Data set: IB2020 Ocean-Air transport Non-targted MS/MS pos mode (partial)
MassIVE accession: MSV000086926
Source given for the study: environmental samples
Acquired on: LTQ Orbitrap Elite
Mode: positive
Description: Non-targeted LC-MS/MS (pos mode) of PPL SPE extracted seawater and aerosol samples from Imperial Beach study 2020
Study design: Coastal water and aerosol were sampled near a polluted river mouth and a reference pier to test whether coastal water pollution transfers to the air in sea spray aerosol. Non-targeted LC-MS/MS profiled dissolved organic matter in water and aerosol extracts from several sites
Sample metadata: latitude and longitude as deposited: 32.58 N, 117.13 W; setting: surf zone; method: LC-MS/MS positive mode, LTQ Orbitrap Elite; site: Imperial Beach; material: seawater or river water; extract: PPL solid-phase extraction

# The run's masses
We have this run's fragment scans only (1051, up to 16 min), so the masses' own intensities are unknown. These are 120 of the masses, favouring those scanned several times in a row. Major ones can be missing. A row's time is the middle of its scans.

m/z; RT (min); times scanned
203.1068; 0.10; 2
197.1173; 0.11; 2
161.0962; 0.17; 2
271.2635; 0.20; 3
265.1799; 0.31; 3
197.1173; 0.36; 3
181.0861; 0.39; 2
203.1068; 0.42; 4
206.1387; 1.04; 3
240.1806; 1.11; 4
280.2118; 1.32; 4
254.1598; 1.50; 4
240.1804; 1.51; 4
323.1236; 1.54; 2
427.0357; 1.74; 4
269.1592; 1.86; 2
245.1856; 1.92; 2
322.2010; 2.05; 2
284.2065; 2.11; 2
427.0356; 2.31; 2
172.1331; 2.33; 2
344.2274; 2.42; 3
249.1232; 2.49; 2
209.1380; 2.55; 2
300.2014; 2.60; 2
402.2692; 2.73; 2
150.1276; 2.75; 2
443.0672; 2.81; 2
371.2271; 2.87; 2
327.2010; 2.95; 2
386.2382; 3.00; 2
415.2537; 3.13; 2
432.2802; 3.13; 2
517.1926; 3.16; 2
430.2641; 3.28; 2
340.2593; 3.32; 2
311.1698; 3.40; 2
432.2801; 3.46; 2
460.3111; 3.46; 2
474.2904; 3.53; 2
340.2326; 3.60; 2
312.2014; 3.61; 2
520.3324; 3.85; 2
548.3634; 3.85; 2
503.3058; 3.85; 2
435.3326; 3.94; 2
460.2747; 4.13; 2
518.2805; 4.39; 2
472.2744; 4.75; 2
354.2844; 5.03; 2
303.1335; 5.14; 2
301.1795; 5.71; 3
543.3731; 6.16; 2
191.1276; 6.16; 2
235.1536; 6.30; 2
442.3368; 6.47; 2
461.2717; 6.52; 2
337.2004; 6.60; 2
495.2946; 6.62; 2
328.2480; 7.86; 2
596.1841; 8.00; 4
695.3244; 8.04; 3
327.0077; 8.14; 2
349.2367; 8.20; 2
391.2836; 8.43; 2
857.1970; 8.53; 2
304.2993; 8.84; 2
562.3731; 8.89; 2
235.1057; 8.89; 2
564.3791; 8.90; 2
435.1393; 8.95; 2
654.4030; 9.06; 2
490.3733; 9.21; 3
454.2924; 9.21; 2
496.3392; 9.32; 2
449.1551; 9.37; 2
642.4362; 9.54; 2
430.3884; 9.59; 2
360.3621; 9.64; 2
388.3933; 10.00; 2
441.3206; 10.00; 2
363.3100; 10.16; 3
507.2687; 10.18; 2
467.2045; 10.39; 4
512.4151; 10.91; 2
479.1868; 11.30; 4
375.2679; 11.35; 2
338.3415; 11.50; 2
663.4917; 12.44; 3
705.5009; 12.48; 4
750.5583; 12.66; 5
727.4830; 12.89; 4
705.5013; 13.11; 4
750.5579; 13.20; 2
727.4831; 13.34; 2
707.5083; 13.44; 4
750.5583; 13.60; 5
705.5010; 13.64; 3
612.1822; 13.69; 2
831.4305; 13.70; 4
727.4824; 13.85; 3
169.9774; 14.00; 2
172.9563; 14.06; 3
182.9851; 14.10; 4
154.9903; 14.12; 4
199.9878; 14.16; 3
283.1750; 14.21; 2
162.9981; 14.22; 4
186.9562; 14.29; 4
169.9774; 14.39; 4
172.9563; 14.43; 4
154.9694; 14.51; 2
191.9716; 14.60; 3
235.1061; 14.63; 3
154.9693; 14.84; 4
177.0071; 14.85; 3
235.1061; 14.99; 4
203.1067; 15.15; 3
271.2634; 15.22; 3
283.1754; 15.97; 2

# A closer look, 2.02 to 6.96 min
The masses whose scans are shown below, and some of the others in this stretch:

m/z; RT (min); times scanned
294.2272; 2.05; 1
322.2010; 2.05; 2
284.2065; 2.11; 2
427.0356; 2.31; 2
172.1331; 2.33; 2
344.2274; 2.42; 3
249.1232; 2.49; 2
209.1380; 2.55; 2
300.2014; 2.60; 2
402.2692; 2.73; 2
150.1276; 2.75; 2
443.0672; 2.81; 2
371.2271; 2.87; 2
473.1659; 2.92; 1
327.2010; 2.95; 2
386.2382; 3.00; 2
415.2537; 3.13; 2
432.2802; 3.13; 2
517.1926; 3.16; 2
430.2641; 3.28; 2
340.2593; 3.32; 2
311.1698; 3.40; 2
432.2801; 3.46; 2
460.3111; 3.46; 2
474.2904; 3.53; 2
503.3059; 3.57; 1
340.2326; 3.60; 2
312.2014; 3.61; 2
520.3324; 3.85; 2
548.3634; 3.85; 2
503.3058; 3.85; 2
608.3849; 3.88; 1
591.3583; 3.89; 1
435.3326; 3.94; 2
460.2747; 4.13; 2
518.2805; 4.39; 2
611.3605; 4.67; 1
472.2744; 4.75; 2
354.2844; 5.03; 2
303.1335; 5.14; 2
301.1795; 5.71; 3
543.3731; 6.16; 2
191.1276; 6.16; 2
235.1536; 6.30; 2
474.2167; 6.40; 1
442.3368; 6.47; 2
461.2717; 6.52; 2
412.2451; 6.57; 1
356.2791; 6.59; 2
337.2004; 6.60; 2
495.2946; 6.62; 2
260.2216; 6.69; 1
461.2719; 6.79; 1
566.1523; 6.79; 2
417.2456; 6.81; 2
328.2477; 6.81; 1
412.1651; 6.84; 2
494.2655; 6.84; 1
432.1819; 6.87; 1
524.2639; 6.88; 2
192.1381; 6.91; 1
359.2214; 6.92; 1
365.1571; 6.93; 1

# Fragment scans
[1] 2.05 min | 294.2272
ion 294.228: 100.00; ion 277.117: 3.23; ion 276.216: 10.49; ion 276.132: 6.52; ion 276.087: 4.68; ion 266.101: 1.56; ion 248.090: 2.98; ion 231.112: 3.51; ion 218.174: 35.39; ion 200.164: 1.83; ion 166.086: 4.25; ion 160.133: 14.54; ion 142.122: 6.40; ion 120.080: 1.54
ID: C14H32NO5+; most likely C14H31NO5 as [M+H]+. No structure assigned. A better scan would help confirm this.
Possible structures for C14H31NO5 [M+H]+ (probability):
  0.17 CC(O)COCCN(CC(C)O)CC(C)OCC(C)O
  0.83 not listed
Peaks:
  120.080: C8H10N+
  142.122: C8H16NO+
  160.133: C8H18NO2+
  200.164: C11H22NO2+
  218.174: C11H24NO3+
  276.216: C14H30NO4+
  294.228: C14H32NO5+ precursor

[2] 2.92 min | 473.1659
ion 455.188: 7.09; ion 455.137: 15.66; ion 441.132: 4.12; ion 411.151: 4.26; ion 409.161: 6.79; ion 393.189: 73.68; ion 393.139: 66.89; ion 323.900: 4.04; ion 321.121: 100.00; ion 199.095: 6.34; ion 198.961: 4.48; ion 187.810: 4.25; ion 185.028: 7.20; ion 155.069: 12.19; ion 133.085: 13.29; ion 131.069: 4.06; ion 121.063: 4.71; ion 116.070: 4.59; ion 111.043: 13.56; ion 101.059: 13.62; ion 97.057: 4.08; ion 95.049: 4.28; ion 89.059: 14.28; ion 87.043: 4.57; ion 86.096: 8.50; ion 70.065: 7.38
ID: Fragments with one fitting formula: 111.043 C6H7O2+, 101.059 C5H9O2+, 89.059 C4H9O2+, 86.096 C5H12N+, 70.065 C4H8N+. Formula candidates: C22H25N4O8+ 0.20.

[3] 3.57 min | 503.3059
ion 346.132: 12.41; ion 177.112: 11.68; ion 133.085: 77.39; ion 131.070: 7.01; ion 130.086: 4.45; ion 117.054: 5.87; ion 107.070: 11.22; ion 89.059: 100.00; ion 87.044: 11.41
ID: Tentative: undecaethylene glycol (C22H46O12, [M+H]+), OCCOCCOCCOCCOCCOCCOCCOCCOCCOCCOCCO, or a close isomer. Compound class: Organooxygen compounds.
Peaks:
  87.044: C4H7O2+
  89.059: C4H9O2+
  107.070: C4H11O3+
  131.070: C6H11O3+
  133.085: C6H13O3+
  177.112: C8H17O4+

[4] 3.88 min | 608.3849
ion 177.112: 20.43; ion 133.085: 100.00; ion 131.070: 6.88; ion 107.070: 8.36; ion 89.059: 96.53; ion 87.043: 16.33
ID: HO-PEG13-OH, OCCOCCOCCOCCOCCOCCOCCOCCOCCOCCOCCOCCOCCO; C26H54O14, [M+NH4]+. No standard was run.
Possible structures for C26H54O14 [M+NH4]+ (probability):
  0.97 HO-PEG13-OH, OCCOCCOCCOCCOCCOCCOCCOCCOCCOCCOCCOCCOCCO
  0.03 not listed
Peaks:
  87.043: C4H7O2+
  89.059: C4H9O2+ from *CCOCCO
  107.070: C4H11O3+ from *OCCOCCO
  131.070: C6H11O3+
  133.085: C6H13O3+ from *CCOCCOCCO
  177.112: C8H17O4+ from *CCOCCOCCOCCO

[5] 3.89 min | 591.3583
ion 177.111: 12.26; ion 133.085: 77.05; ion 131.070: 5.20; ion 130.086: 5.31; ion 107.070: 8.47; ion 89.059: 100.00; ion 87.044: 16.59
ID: Comes out with scan 4, and the two masses fit one molecule, C26H54O14, as [M+NH4]+ there and [M+H]+ here. Level 3: C26H54O14 | [M+H]+ | HO-PEG13-OH or isomer | OCCOCCOCCOCCOCCOCCOCCOCCOCCOCCOCCOCCOCCO.
Peaks:
  87.044: C4H7O2+
  89.059: C4H9O2+
  131.070: C6H11O3+
  133.085: C6H13O3+
  177.111: C8H17O4+

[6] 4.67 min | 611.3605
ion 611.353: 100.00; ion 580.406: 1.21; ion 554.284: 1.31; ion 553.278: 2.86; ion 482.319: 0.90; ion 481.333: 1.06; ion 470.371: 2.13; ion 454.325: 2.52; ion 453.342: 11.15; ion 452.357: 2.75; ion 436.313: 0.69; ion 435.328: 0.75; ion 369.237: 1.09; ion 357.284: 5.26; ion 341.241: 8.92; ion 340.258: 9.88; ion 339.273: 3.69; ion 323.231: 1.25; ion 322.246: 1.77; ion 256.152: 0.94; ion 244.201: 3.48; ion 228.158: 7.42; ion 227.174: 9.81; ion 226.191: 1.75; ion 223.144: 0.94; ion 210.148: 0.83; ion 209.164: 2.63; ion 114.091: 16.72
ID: Fragments with one fitting formula: 114.091 C6H12NO+.

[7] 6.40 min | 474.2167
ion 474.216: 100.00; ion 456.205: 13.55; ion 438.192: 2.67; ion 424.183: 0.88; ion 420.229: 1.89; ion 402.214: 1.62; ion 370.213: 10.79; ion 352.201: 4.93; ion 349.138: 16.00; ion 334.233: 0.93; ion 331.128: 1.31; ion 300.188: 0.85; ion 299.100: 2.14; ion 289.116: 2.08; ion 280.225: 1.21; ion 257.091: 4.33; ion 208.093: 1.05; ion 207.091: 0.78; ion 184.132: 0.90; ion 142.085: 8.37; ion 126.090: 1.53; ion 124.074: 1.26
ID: Precursor loses H2O to 456.205. Fragments with one fitting formula: 142.085 C7H12NO2+, 126.090 C7H12NO+.

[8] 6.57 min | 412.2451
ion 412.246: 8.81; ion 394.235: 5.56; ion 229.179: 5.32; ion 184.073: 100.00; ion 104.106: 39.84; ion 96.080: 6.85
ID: LPC 10:0, C18H38NO7P, [M+H]+; lysophosphatidylcholine by its class-specific fragments. The spectrum gives chain length, not branching or attachment site.
Peaks:
  96.080: C6H10N+
  104.106: C5H14NO+
  184.073: C5H15NO4P+
  229.179: C13H25O3+
  412.246: C18H39NO7P+ precursor

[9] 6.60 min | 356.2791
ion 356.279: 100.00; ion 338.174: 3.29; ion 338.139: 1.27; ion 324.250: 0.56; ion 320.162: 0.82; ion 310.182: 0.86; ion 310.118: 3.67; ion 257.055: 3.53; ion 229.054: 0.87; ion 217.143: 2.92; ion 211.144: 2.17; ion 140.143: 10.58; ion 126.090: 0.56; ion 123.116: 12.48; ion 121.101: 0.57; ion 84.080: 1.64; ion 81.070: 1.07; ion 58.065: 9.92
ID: C20H38NO4+; most likely C20H37NO4 as [M+H]+. No structure assigned. Class: Fatty Acyls.
Possible structures for C20H37NO4 [M+H]+ (probability):
  0.18 COC(=O)CCCCCCCCC(=O)OC1CC(C)(C)NC(C)(C)C1 (in silico)
  0.03 CC1(C)CC(OC(=O)CCCCCCCCCC(=O)O)CC(C)(C)N1 (in silico)
  0.79 not listed
Peaks:
  58.065: C3H8N+
  81.070: C6H9+
  84.080: C5H10N+
  121.101: C9H13+
  123.116: C9H15+
  126.090: C7H12NO+
  140.143: C9H18N+
  217.143: C11H21O4+
  356.279: C20H38NO4+ precursor

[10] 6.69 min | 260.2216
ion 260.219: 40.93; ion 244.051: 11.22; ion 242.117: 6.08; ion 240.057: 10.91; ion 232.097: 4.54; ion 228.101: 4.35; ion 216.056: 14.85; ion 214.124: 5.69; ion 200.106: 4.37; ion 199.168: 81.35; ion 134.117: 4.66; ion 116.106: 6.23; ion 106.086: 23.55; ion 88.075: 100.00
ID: C14H30NO3+; most likely C14H29NO3 as [M+H]+. No structure assigned.
Peaks:
  88.075: C4H10NO+
  106.086: C4H12NO2+
  116.106: C6H14NO+
  134.117: C6H16NO2+
  199.168: C12H23O2+
  260.219: C14H30NO3+ precursor

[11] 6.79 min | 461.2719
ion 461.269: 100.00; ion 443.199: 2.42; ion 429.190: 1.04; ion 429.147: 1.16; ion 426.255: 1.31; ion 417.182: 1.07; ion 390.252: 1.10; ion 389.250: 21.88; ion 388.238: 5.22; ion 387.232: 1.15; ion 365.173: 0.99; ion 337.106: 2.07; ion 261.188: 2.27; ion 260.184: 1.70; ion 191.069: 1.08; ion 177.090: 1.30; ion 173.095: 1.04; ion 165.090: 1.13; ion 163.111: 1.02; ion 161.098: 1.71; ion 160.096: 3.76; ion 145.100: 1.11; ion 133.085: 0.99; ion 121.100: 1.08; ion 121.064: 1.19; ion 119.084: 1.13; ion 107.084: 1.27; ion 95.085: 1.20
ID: C21H42NaO9+; most likely C21H42O9 as [M+Na]+. No structure assigned. Another ion of the same compound would help confirm this.
Peaks:
  95.085: C7H11+
  107.084: C8H11+
  119.084: C9H11+
  121.064: C8H9O+
  121.100: C9H13+
  133.085: C6H13O3+
  145.100: C11H13+
  163.111: C11H15O+
  165.090: C10H13O2+
  173.095: C12H13O+
  177.090: C11H13O2+
  191.069: C11H11O3+
  389.250: C18H38NaO7+
  461.269: C21H42NaO9+ precursor

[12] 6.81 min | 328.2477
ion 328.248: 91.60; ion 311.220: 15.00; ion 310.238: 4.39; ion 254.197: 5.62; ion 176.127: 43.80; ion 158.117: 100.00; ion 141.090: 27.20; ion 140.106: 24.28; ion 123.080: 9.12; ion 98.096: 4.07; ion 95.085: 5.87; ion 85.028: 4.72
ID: C18H33NO4, [M+H]+: O=C1CCCCCCCC(C)OC(=O)CC(O)C(CC(C)C)N1 or an isomer (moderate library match).
Peaks:
  123.080: C8H11O+
  140.106: C8H14NO+
  158.117: C8H16NO2+
  176.127: C8H18NO3+
  328.248: C18H34NO4+ precursor

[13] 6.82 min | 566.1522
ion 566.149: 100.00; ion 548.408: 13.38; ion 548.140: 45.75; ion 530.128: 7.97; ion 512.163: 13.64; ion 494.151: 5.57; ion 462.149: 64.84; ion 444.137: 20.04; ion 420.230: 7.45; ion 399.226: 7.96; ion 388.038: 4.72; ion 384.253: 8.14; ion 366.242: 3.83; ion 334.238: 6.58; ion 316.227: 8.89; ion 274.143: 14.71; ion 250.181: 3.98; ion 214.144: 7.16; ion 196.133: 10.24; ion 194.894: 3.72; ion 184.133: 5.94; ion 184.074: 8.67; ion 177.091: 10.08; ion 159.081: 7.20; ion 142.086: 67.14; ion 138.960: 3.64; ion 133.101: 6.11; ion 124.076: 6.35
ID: Precursor loses H2O to 548.140. Fragments with one fitting formula: 142.086 C7H12NO2+.

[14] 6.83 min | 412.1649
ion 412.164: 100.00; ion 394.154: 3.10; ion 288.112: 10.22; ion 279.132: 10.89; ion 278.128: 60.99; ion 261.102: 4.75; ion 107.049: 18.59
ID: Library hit: Coelenteramide; C25H21N3O3; [M+H]+; O=C(Cc1ccc(O)cc1)Nc1ncc(-c2ccc(O)cc2)nc1Cc1ccccc1.
Peaks:
  107.049: C7H7O+ hydroxybenzyl
  261.102: C17H13N2O+ from *c1ncc(-c2ccc(O)cc2)nc1Cc1ccccc1
  278.128: C17H16N3O+ from *Nc1ncc(-c2ccc(O)cc2)nc1Cc1ccccc1
  288.112: C18H14N3O+
  394.154: C25H20N3O2+
  412.164: C25H22N3O3+ precursor

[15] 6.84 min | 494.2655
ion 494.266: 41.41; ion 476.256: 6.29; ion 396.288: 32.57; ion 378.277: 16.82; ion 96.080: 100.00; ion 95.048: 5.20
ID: Precursor loses H3PO4 to 396.288. Fragments with one fitting formula: 96.080 C6H10N+.

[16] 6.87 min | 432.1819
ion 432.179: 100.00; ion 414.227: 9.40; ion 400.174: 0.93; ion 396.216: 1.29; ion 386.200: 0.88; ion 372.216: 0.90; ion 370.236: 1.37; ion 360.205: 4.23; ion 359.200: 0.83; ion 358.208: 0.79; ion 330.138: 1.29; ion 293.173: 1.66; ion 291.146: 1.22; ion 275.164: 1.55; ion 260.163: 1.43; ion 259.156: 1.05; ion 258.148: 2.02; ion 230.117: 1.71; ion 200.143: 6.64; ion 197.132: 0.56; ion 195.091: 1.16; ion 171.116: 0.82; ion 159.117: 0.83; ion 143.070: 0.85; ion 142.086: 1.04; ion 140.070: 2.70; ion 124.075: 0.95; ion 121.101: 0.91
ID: Fragments with one fitting formula: 171.116 C13H15+, 143.070 C7H11O3+, 142.086 C7H12NO2+, 140.070 C7H10NO2+, 124.075 C7H10NO+, 121.101 C9H13+.

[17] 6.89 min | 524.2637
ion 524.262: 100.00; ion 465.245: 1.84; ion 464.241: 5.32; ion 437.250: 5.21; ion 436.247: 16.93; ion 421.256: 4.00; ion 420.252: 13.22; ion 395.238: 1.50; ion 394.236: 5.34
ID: Best ion formula, uncertain: C30H38NO7+.
Peaks:
  394.236: C25H32NO3+
  420.252: C27H34NO3+
  436.247: C27H34NO4+
  464.241: C28H34NO5+
  524.262: C30H38NO7+ precursor

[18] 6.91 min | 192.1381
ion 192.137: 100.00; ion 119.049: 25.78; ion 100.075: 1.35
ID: Composition C12H18NO+; not identified further. Class: Benzene and substituted derivatives.
Peaks:
  100.075: C5H10NO+
  119.049: C8H7O+
  192.137: C12H18NO+ precursor

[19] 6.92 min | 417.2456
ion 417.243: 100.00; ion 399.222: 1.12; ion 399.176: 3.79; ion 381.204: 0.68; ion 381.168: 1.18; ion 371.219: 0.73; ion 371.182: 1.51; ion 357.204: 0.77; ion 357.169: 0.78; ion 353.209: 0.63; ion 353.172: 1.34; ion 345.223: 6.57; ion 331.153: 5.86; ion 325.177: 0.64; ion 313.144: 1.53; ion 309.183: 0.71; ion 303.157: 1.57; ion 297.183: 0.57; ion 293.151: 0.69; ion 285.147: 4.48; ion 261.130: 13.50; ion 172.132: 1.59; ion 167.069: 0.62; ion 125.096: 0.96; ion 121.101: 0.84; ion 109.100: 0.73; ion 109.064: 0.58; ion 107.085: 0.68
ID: C19H38NaO8+; most likely C19H38O8 as [M+Na]+. No structure assigned.

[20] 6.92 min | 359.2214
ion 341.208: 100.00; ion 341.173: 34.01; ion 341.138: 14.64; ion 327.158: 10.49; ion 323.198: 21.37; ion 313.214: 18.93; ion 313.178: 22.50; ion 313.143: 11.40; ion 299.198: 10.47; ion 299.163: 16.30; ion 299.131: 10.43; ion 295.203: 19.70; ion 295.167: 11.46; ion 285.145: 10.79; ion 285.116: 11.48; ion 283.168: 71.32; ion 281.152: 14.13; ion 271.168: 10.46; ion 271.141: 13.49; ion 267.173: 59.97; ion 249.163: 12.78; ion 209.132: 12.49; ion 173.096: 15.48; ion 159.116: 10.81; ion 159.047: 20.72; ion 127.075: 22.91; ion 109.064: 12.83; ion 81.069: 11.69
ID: C22H31O4+; most likely C22H30O4 as [M+H]+. No structure assigned.
Possible structures for C22H30O4 [M+H]+ (probability):
  0.46 Canrenoic acid, CC12CCC(=O)C=C1C=CC1C2CCC2(C)C1CCC2(O)CCC(=O)O
  0.09 CC12CCC(=O)CC1C(=O)CC1C2CCC2(C)C1CCC21CCC(=O)O1
  0.05 CC(C(=O)O)C1CCC2C3C=CC4=CC(=O)CCC4(C)C3CC(O)C12C (in silico)
  0.04 CCOC(=O)C1(C)C(=O)CCC2(C)C1CCC1(C)c3cocc3CCC12
  0.36 not listed
Peaks:
  81.069: C6H9+
  109.064: C7H9O+
  127.075: C7H11O2+
  159.116: C12H15+
  173.096: C12H13O+
  209.132: C16H17+
  249.163: C19H21+
  267.173: C19H23O+
  271.168: C18H23O2+
  281.152: C19H21O2+
  283.168: C19H23O2+
  295.167: C20H23O2+
  299.163: C19H23O3+
  313.178: C20H25O3+
  313.214: C21H29O2+

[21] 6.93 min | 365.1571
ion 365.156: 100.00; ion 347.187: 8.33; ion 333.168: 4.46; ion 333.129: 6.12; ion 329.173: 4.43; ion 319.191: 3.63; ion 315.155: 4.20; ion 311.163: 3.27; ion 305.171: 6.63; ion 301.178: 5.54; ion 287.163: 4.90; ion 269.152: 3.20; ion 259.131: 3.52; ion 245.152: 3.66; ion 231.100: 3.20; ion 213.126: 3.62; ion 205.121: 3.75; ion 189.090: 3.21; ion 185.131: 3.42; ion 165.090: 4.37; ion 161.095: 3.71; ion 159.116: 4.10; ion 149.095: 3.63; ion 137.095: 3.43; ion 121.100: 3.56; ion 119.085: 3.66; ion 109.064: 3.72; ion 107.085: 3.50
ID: Best ion formula, uncertain: C17H26NaO7+. A better scan would help confirm this.
Peaks:
  107.085: C8H11+
  109.064: C7H9O+
  119.085: C9H11+
  121.100: C9H13+
  137.095: C9H13O+
  149.095: C10H13O+
  159.116: C12H15+
  161.095: C11H13O+
  165.090: C10H13O2+
  185.131: C14H17+
  189.090: C12H13O2+
  205.121: C13H17O2+
  213.126: C15H17O+
  231.100: C14H15O3+
  245.152: C16H21O2+
  333.129: C16H22NaO6+
  365.156: C17H26NaO7+ precursor

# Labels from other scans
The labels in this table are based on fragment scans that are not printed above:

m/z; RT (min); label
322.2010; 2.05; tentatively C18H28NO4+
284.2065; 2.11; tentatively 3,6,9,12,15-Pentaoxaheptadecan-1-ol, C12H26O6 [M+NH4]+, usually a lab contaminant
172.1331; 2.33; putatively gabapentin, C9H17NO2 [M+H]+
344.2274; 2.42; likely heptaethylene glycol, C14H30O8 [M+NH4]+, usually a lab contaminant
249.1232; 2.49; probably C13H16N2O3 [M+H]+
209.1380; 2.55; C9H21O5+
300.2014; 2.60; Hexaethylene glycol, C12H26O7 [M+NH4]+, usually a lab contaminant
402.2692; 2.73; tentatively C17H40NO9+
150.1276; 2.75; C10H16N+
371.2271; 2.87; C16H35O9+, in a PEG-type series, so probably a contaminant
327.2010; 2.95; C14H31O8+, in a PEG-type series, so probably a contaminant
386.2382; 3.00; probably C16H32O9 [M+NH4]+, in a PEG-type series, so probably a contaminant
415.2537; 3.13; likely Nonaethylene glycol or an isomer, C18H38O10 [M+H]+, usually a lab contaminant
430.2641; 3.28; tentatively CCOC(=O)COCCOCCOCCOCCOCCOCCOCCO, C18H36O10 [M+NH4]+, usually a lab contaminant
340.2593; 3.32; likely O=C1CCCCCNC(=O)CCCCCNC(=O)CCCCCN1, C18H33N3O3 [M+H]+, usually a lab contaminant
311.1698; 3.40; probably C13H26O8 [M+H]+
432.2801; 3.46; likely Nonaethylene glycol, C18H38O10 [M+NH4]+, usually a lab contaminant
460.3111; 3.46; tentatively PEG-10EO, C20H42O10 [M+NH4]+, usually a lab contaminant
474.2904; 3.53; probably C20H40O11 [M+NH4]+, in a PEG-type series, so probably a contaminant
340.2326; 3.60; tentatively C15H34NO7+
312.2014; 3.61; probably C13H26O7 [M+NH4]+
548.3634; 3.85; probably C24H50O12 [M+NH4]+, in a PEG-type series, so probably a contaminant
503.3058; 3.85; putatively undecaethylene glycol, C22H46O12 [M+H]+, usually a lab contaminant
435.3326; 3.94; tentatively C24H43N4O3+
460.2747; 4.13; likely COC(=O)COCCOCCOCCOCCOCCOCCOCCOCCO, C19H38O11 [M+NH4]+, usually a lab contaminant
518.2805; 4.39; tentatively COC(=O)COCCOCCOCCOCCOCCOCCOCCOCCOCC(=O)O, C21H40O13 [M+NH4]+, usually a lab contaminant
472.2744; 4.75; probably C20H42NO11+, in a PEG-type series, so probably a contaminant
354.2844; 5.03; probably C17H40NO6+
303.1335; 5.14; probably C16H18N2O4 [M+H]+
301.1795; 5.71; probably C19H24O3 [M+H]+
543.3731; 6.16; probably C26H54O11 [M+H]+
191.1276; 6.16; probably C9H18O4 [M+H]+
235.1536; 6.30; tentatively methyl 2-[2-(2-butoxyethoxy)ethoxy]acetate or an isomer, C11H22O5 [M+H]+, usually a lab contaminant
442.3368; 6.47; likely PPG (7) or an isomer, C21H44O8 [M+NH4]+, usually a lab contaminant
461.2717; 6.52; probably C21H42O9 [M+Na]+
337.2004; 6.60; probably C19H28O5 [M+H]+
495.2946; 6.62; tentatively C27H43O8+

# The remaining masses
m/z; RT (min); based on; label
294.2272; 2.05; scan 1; probably C14H31NO5 [M+H]+
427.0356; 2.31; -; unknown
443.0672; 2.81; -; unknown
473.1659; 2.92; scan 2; unknown
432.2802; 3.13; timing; probably [M+NH4]+ of the molecule that gives 415.2537 (likely Nonaethylene glycol or an isomer), usually a lab contaminant
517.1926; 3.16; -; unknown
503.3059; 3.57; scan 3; tentatively undecaethylene glycol or an isomer, C22H46O12 [M+H]+, usually a lab contaminant
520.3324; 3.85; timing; probably [M+NH4]+ of the molecule that gives 503.3058 (putatively undecaethylene glycol), usually a lab contaminant
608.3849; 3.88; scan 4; HO-PEG13-OH, C26H54O14 [M+NH4]+, usually a lab contaminant
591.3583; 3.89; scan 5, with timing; probably [M+H]+ of the molecule that gives 608.3849 (HO-PEG13-OH), usually a lab contaminant
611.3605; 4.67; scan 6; unknown
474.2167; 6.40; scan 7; unknown
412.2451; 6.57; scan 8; LPC 10:0, C18H38NO7P [M+H]+
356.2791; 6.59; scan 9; probably C20H37NO4 [M+H]+
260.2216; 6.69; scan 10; probably C14H29NO3 [M+H]+
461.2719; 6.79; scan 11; probably C21H42O9 [M+Na]+
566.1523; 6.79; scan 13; unknown
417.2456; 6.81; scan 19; probably C19H38O8 [M+Na]+
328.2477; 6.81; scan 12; tentatively CC(C)CC1NC(=O)CCCCCCCC(C)OC(=O)CC1O or an isomer, C18H33NO4 [M+H]+
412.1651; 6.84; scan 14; putatively Coelenteramide, C25H21N3O3 [M+H]+
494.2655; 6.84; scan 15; unknown
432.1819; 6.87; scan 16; unknown
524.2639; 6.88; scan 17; tentatively C30H38NO7+
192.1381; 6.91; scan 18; C12H18NO+
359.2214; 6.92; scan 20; probably C22H30O4 [M+H]+
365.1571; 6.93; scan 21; tentatively C17H26NaO7+

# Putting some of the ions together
- At 3.13 min, 2 masses probably come from one molecule, likely Nonaethylene glycol or an isomer (C18H38O10), usually a lab contaminant: 415.2537 [M+H]+ and 432.2802 [M+NH4]+.
- At 3.85 min, 2 masses probably come from one molecule, putatively undecaethylene glycol (C22H46O12), usually a lab contaminant: 503.3058 [M+H]+ and 520.3324 [M+NH4]+.
- At 3.88 min, 2 masses probably come from one molecule, HO-PEG13-OH (C26H54O14), usually a lab contaminant: 608.3849 [M+NH4]+ and 591.3583 [M+H]+.